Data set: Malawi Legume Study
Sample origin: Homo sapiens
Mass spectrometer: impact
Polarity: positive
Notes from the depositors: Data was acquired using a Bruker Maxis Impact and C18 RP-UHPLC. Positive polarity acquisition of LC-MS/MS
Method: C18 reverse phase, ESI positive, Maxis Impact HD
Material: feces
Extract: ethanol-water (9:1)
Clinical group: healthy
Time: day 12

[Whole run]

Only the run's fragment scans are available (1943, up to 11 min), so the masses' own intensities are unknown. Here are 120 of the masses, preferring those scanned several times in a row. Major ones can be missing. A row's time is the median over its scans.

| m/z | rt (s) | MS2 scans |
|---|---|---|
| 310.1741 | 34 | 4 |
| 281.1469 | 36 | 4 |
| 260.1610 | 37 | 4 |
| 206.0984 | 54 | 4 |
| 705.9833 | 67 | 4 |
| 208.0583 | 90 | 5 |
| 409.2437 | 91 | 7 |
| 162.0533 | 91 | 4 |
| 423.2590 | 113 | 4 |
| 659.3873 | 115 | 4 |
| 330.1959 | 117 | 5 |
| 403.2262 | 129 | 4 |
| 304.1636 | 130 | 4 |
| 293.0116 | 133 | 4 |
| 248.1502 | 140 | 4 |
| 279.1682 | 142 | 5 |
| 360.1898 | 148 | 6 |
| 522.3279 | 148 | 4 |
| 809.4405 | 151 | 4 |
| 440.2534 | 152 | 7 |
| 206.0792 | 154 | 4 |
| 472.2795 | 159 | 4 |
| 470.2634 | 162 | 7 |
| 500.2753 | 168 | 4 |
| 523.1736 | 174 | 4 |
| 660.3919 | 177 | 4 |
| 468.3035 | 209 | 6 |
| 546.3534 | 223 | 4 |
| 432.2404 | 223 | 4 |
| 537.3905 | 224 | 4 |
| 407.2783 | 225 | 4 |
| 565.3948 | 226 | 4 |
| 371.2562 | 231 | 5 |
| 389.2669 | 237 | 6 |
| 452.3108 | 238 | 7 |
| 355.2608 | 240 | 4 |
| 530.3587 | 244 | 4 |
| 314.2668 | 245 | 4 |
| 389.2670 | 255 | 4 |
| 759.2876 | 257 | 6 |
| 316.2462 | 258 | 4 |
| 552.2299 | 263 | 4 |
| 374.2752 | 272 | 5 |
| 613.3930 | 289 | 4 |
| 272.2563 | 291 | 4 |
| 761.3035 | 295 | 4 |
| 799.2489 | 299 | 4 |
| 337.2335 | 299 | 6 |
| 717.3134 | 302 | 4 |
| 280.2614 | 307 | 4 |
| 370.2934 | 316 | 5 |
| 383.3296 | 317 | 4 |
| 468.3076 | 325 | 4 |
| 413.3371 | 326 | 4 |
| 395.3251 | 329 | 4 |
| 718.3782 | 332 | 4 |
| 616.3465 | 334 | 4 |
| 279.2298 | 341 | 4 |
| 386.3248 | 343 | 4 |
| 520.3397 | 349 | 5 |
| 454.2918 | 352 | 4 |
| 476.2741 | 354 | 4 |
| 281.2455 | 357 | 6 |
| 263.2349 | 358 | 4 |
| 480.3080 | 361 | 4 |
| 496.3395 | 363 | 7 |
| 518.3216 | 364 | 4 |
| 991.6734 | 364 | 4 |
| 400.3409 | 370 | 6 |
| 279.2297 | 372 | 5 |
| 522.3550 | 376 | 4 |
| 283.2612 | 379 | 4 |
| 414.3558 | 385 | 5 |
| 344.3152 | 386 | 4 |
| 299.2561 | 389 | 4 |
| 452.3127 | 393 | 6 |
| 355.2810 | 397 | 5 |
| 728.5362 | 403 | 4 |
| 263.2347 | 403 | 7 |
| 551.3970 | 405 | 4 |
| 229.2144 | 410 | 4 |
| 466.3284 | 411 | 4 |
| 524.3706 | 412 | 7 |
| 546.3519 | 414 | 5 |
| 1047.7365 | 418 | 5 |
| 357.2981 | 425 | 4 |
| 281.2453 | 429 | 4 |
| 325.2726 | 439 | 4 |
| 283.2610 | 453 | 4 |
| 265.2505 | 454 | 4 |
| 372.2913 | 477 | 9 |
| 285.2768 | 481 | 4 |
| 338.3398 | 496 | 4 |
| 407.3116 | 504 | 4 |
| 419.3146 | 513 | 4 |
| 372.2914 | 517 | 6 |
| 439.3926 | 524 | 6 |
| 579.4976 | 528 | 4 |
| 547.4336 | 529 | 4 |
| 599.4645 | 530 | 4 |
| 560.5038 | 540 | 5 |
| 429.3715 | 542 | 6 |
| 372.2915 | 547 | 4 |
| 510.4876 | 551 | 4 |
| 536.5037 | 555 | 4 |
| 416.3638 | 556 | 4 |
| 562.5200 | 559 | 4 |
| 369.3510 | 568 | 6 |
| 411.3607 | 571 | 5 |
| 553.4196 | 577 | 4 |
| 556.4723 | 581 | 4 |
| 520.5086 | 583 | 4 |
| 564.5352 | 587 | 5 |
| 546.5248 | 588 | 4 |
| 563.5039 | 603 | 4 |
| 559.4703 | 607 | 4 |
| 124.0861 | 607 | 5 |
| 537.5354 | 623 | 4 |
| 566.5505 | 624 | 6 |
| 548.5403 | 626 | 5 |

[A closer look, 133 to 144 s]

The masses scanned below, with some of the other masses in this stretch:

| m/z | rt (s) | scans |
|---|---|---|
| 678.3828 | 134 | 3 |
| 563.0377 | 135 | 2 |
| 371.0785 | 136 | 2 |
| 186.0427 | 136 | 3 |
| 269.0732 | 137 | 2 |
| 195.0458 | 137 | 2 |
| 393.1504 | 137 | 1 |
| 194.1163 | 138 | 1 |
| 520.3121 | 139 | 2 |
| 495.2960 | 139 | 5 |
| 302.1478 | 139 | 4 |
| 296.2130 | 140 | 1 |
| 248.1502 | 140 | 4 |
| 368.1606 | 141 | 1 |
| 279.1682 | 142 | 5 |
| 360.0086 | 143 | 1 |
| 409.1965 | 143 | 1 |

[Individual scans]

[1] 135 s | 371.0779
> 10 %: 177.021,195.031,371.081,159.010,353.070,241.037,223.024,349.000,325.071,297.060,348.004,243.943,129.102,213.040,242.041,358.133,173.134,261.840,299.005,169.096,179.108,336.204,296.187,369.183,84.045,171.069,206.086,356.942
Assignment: Ion formula probably C19H16ClN2O4+. Confidence 0.54.
Annotated peaks: m/z 84.045 C4H6NO+; m/z 177.021 C9H6ClN2+; m/z 195.031 C9H8ClN2O+; m/z 213.040 C9H10ClN2O2+; m/z 223.024 C10H8ClN2O2+; m/z 325.071 C18H14ClN2O2+ (CH2O2 lost); m/z 353.070 C19H14ClN2O3+ (H2O lost); m/z 371.081 C19H16ClN2O4+ (precursor)

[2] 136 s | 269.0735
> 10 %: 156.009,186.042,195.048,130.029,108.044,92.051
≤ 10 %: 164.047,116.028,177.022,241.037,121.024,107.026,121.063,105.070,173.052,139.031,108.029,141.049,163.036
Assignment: Formula: undetermined. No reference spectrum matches.

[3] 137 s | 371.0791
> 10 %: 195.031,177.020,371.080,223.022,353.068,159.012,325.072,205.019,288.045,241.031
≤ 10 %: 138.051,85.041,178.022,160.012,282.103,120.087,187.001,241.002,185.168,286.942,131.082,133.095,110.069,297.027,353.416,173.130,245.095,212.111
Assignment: Ion formula probably C19H16ClN2O4+. This scan alone may not settle the call. Confidence 0.75.
Annotated peaks: m/z 85.041 C3H5N2O+; m/z 177.020 C9H6ClN2+; m/z 195.031 C9H8ClN2O+; m/z 245.095 C18H13O+; m/z 325.072 C18H14ClN2O2+ (CH2O2 lost); m/z 353.068 C19H14ClN2O3+ (H2O lost); m/z 371.080 C19H16ClN2O4+ (precursor)

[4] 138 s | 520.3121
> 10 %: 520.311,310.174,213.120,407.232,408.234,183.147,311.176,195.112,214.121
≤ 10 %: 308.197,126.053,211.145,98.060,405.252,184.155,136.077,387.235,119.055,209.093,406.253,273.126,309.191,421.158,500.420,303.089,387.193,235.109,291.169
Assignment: Likely formula C26H41N5O6 ([M+H]+, ion C26H42N5O6+). Confidence 0.94. Likely class: Polypeptides.
Possible structures for C26H41N5O6 [M+H]+ (probability): CCC(C)C(N)C(=O)N1CCCC1C(=O)N1CCCC1C(=O)N1CCCC1C(=O)N1CCCC1C(=O)O (in silico): 0.12; CC(C)CC(N)C(=O)N1CCCC1C(=O)N1CCCC1C(=O)N1CCCC1C(=O)N1CCCC1C(=O)O (in silico): 0.08; something else: 0.80
Annotated peaks: m/z 98.060 C5H8NO+; m/z 184.155 C8H18N5+; m/z 195.112 C10H15N2O2+; m/z 211.145 C11H19N2O2+; m/z 213.120 C5H17N4O5+; m/z 273.126 C20H17O+; m/z 291.169 C16H23N2O3+; m/z 309.191 C15H25N4O3+; m/z 520.311 C26H42N5O6+ (precursor)

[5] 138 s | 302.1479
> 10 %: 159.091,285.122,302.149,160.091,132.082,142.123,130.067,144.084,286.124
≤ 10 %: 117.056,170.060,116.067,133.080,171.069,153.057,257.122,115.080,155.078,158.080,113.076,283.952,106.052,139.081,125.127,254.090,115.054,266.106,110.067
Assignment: Likely trp-pro, NC(Cc1c[nH]c2ccccc12)C(=O)N1CCCC1C(=O)O or a close isomer (C16H19N3O3, [M+H]+). Confidence 0.83. Likely class: Carboxylic acids and derivatives.
Annotated peaks: m/z 117.056 C5H9O3+; m/z 132.082 C9H10N+; m/z 142.123 C8H16NO+; m/z 159.091 C10H11N2+; m/z 170.060 C11H8NO+; m/z 285.122 C16H17N2O3+ (NH3 lost); m/z 302.149 C16H20N3O3+ (precursor)

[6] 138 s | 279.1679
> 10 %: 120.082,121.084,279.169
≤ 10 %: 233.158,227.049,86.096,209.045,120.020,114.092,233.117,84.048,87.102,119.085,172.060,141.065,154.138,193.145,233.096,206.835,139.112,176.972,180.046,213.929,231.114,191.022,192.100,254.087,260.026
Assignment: Likely formula C15H22N2O3 ([M+H]+, ion C15H23N2O3+). Confidence 0.97.
Possible structures for C15H22N2O3 [M+H]+ (probability): Phenylalanylisoleucine, CCC(C)C(NC(=O)C(N)Cc1ccccc1)C(=O)O: 0.12; CC(C)(C)C(NC(=O)C(N)Cc1ccccc1)C(=O)O: 0.04; something else: 0.84
Annotated peaks: m/z 86.096 C5H12N+; m/z 114.092 C6H12NO+; m/z 120.082 C8H10N+; m/z 233.117 C14H17O3+ (CH6N2 lost); m/z 279.169 C15H23N2O3+ (precursor)

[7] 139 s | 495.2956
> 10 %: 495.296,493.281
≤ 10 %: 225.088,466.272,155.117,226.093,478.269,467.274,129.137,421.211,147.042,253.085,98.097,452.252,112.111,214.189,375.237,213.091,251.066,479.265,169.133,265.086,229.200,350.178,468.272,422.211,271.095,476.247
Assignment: Likely formula C28H38N4O4 ([M+H]+, ion C28H39N4O4+). Confidence 0.97. Likely class: Macrolactams.
Possible structures for C28H38N4O4 [M+H]+ (probability): O=C1CC(c2ccc(O)cc2)NCCCNCCCCN(C(=O)C=Cc2ccc(O)cc2)CCCN1: 0.09; O=C1CC2NCCCNCCCCN(CCCN1)C(=O)CCc1ccc(O)c(c1)Oc1ccc2cc1 (in silico): 0.09; something else: 0.82
Annotated peaks: m/z 98.097 C6H12N+; m/z 112.111 C7H14N+; m/z 129.137 C7H17N2+; m/z 155.117 C8H15N2O+; m/z 169.133 C9H17N2O+; m/z 213.091 C14H13O2+; m/z 214.189 C11H24N3O+; m/z 229.200 C11H25N4O+; m/z 253.085 C16H13O3+; m/z 265.086 C17H13O3+; m/z 375.237 C20H31N4O3+; m/z 421.211 C25H29N2O4+ (C3H10N2 lost); m/z 452.252 C26H34N3O4+ (C2H5N lost); m/z 466.272 C27H36N3O4+ (CH3N lost); m/z 478.269 C28H36N3O4+ (NH3 lost); m/z 479.265 C27H35N4O4+ (CH4 lost); m/z 495.296 C28H39N4O4+ (precursor)

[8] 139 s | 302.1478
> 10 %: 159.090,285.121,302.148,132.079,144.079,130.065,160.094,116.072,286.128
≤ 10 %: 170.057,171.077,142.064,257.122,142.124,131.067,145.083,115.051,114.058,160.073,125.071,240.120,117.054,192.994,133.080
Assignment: [M+H]+ of C16H19N3O3: trp-pro, NC(Cc1c[nH]c2ccccc12)C(=O)N1CCCC1C(=O)O, or an isomer much like it. Confidence 0.90.
Annotated peaks: m/z 116.072 C5H10NO2+; m/z 130.065 C9H8N+; m/z 132.079 C9H10N+; m/z 142.064 C10H8N+; m/z 142.124 C8H16NO+; m/z 144.079 C10H10N+; m/z 159.090 C10H11N2+; m/z 170.057 C6H8N3O3+; m/z 171.077 C7H11N2O3+; m/z 285.121 C16H17N2O3+ (NH3 lost); m/z 302.148 C16H20N3O3+ (precursor)

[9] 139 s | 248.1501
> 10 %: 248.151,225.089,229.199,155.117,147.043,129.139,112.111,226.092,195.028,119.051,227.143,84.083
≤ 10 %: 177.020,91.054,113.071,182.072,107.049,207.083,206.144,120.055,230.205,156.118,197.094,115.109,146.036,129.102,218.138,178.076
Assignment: Ion formula probably C11H22NO5+. This scan alone may not settle the call. Much of the strong signal is not assigned to this ion.

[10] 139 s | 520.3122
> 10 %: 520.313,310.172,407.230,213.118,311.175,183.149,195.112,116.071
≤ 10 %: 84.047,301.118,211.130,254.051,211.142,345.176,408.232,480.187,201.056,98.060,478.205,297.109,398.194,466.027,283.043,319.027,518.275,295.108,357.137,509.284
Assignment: Likely formula C26H41N5O6 ([M+H]+, ion C26H42N5O6+). Confidence 0.92. Likely class: Polypeptides. This scan alone may not settle the call.
Possible structures for C26H41N5O6 [M+H]+ (probability): CCC(C)C(N)C(=O)N1CCCC1C(=O)N1CCCC1C(=O)N1CCCC1C(=O)N1CCCC1C(=O)O (in silico): 0.11; CC(C)CC(N)C(=O)N1CCCC1C(=O)N1CCCC1C(=O)N1CCCC1C(=O)N1CCCC1C(=O)O (in silico): 0.07; something else: 0.82
Annotated peaks: m/z 98.060 C5H8NO+; m/z 116.071 C5H10NO2+; m/z 183.149 C10H19N2O+; m/z 195.112 C10H15N2O2+; m/z 211.142 C11H19N2O2+; m/z 213.118 C5H17N4O5+; m/z 254.051 C8H8N5O5+; m/z 283.043 C13H7N4O4+; m/z 297.109 C13H17N2O6+; m/z 301.118 C16H17N2O4+; m/z 398.194 C23H28NO5+; m/z 520.313 C26H42N5O6+ (precursor)

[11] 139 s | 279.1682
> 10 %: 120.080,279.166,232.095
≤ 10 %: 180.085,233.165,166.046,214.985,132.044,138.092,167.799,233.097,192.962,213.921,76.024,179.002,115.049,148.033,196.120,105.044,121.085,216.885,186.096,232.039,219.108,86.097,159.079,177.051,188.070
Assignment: Likely formula C15H22N2O3 ([M+H]+, ion C15H23N2O3+). Confidence 0.82.
Annotated peaks: m/z 105.044 C6H5N2+; m/z 115.049 C4H7N2O2+; m/z 120.080 C8H10N+; m/z 132.044 C8H6NO+; m/z 138.092 C8H12NO+; m/z 233.165 C14H21N2O+ (CH2O2 lost); m/z 279.166 C15H23N2O3+ (precursor)

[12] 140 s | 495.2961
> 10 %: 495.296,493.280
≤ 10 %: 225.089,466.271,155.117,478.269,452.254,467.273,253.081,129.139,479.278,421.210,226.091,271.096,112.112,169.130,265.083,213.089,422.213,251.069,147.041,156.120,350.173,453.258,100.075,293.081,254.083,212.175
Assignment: Likely formula C28H38N4O4 ([M+H]+, ion C28H39N4O4+). Confidence 0.98.
Possible structures for C28H38N4O4 [M+H]+ (probability): O=C1CC(c2ccc(O)cc2)NCCCNCCCCN(C(=O)C=Cc2ccc(O)cc2)CCCN1: 0.09; O=C1CC2NCCCNCCCCN(CCCN1)C(=O)CCc1ccc(O)c(c1)Oc1ccc2cc1 (in silico): 0.09; something else: 0.82
Annotated peaks: m/z 100.075 C5H10NO+; m/z 112.112 C7H14N+; m/z 129.139 C7H17N2+; m/z 147.041 C4H7N2O4+; m/z 155.117 C8H15N2O+; m/z 212.175 C11H22N3O+; m/z 251.069 C16H11O3+; m/z 265.083 C17H13O3+; m/z 293.081 C18H13O4+; m/z 350.173 C22H24NO3+; m/z 421.210 C25H29N2O4+ (C3H10N2 lost); m/z 452.254 C26H34N3O4+ (C2H5N lost); m/z 466.271 C27H36N3O4+ (CH3N lost); m/z 478.269 C28H36N3O4+ (NH3 lost); m/z 495.296 C28H39N4O4+ (precursor)

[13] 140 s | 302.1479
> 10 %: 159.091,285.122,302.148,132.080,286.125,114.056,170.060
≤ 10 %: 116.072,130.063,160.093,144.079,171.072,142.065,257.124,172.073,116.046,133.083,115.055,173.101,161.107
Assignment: Level 3: C16H19N3O3 | [M+H]+ | trp-pro or isomer | C1CC(C(=O)O)N(C(=O)C(N)Cc2c[nH]c3ccccc23)C1.
Annotated peaks: m/z 132.080 C9H10N+; m/z 144.079 C10H10N+; m/z 159.091 C10H11N2+; m/z 170.060 C11H8NO+; m/z 285.122 C16H17N2O3+ (NH3 lost); m/z 302.148 C16H20N3O3+ (precursor)

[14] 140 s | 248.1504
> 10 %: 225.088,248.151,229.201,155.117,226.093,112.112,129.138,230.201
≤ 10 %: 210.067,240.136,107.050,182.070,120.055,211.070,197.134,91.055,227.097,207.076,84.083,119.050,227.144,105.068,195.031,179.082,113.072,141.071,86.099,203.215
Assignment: Ion formula probably C11H22NO5+. This scan alone may not settle the call. Much of the strong signal is not assigned to this ion.

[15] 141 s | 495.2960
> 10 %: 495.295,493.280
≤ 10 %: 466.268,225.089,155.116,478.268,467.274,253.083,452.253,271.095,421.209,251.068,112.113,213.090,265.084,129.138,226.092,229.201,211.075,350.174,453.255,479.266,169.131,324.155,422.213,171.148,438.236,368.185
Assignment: Likely formula C28H38N4O4 ([M+H]+, ion C28H39N4O4+). Confidence 0.96.
Possible structures for C28H38N4O4 [M+H]+ (probability): O=C1CC2NCCCNCCCCN(CCCN1)C(=O)CCc1ccc(O)c(c1)Oc1ccc2cc1 (in silico): 0.08; O=C1CC2NCCCNCCCCN(CCCN1)C(=O)C(Cc1ccc(O)cc1)c1cc2ccc1O (in silico): 0.03; something else: 0.89
Annotated peaks: m/z 112.113 C7H14N+; m/z 129.138 C7H17N2+; m/z 155.116 C8H15N2O+; m/z 169.131 C9H17N2O+; m/z 171.148 C9H19N2O+; m/z 211.075 C14H11O2+; m/z 213.090 C14H13O2+; m/z 225.089 C15H13O2+; m/z 229.201 C11H25N4O+; m/z 251.068 C16H11O3+; m/z 253.083 C16H13O3+; m/z 265.084 C17H13O3+; m/z 324.155 C20H22NO3+; m/z 350.174 C22H24NO3+; m/z 368.185 C22H26NO4+; m/z 421.209 C25H29N2O4+ (C3H10N2 lost); m/z 438.236 C25H32N3O4+ (C3H7N lost); m/z 452.253 C26H34N3O4+ (C2H5N lost); m/z 466.268 C27H36N3O4+ (CH3N lost); m/z 478.268 C28H36N3O4+ (NH3 lost); m/z 479.266 C27H35N4O4+ (CH4 lost); m/z 495.295 C28H39N4O4+ (precursor)

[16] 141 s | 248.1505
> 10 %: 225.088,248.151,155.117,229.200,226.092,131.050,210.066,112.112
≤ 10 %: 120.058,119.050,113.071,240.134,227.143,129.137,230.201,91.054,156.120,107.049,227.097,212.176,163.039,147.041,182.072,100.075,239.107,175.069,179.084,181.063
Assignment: Ion formula probably C11H22NO5+. This scan alone may not settle the call. Much of the strong signal is not assigned to this ion.

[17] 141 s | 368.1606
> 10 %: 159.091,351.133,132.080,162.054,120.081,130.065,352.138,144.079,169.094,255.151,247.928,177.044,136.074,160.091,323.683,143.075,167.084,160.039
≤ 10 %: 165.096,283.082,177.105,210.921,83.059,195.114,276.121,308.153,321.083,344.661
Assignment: Likely formula C20H21N3O4 ([M+H]+, ion C20H22N3O4+). Confidence 0.80.
Possible structures for C20H21N3O4 [M+H]+ (probability): Tryptophyltyrosine, NC(Cc1c[nH]c2ccccc12)C(=O)NC(Cc1ccc(O)cc1)C(=O)O: 0.43; YW dipeptide, NC(Cc1ccc(O)cc1)C(=O)NC(Cc1c[nH]c2ccccc12)C(=O)O: 0.12; NC(Cc1ccc(OC(=O)C(N)Cc2c[nH]c3ccccc23)cc1)C(=O)O: 0.03; something else: 0.42
Annotated peaks: m/z 83.059 C4H7N2+; m/z 120.081 C8H10N+; m/z 130.065 C9H8N+; m/z 132.080 C9H10N+; m/z 136.074 C8H10NO+; m/z 144.079 C10H10N+; m/z 159.091 C10H11N2+; m/z 160.039 C9H6NO2+; m/z 162.054 C9H8NO2+; m/z 167.084 C13H11+; m/z 195.114 C10H15N2O2+; m/z 255.151 C16H19N2O+; m/z 276.121 C15H18NO4+ (C5H4N2 lost); m/z 351.133 C20H19N2O4+ (NH3 lost)

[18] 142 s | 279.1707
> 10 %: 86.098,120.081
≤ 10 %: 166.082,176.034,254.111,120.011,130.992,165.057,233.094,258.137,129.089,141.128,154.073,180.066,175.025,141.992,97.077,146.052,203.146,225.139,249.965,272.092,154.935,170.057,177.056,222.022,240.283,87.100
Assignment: Likely formula C15H22N2O3 ([M+H]+, ion C15H23N2O3+). Confidence 0.80.
Possible structures for C15H22N2O3 [M+H]+ (probability): H-Leu-Phe-OH, CC(C)CC(N)C(=O)NC(Cc1ccccc1)C(=O)O: 0.14; H-Ile-Phe, CCC(C)C(N)C(=O)NC(Cc1ccccc1)C(=O)O: 0.07; something else: 0.79
Annotated peaks: m/z 86.098 C5H12N+; m/z 120.081 C8H10N+; m/z 129.089 C7H13O2+; m/z 141.128 C9H17O+; m/z 180.066 C9H10NO3+ (C6H13N lost)

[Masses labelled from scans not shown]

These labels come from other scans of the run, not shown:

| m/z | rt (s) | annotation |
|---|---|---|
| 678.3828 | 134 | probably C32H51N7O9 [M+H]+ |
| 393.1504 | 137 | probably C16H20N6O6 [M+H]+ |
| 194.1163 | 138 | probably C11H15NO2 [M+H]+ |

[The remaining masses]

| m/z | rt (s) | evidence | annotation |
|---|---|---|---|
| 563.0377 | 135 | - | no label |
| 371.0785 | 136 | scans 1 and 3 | tentatively C19H16ClN2O4+ |
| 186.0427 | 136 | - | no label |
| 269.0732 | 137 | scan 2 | no label |
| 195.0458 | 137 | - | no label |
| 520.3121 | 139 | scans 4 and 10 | probably C26H41N5O6 [M+H]+ |
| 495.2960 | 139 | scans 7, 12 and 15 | probably C28H38N4O4 [M+H]+ |
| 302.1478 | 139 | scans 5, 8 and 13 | likely trp-pro or an isomer, C16H19N3O3 [M+H]+ |
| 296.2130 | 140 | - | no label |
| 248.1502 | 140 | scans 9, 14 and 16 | tentatively C11H22NO5+ (the spectrum may be mixed) |
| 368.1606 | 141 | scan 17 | probably C20H21N3O4 [M+H]+ |
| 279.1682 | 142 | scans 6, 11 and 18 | probably C15H22N2O3 [M+H]+ |
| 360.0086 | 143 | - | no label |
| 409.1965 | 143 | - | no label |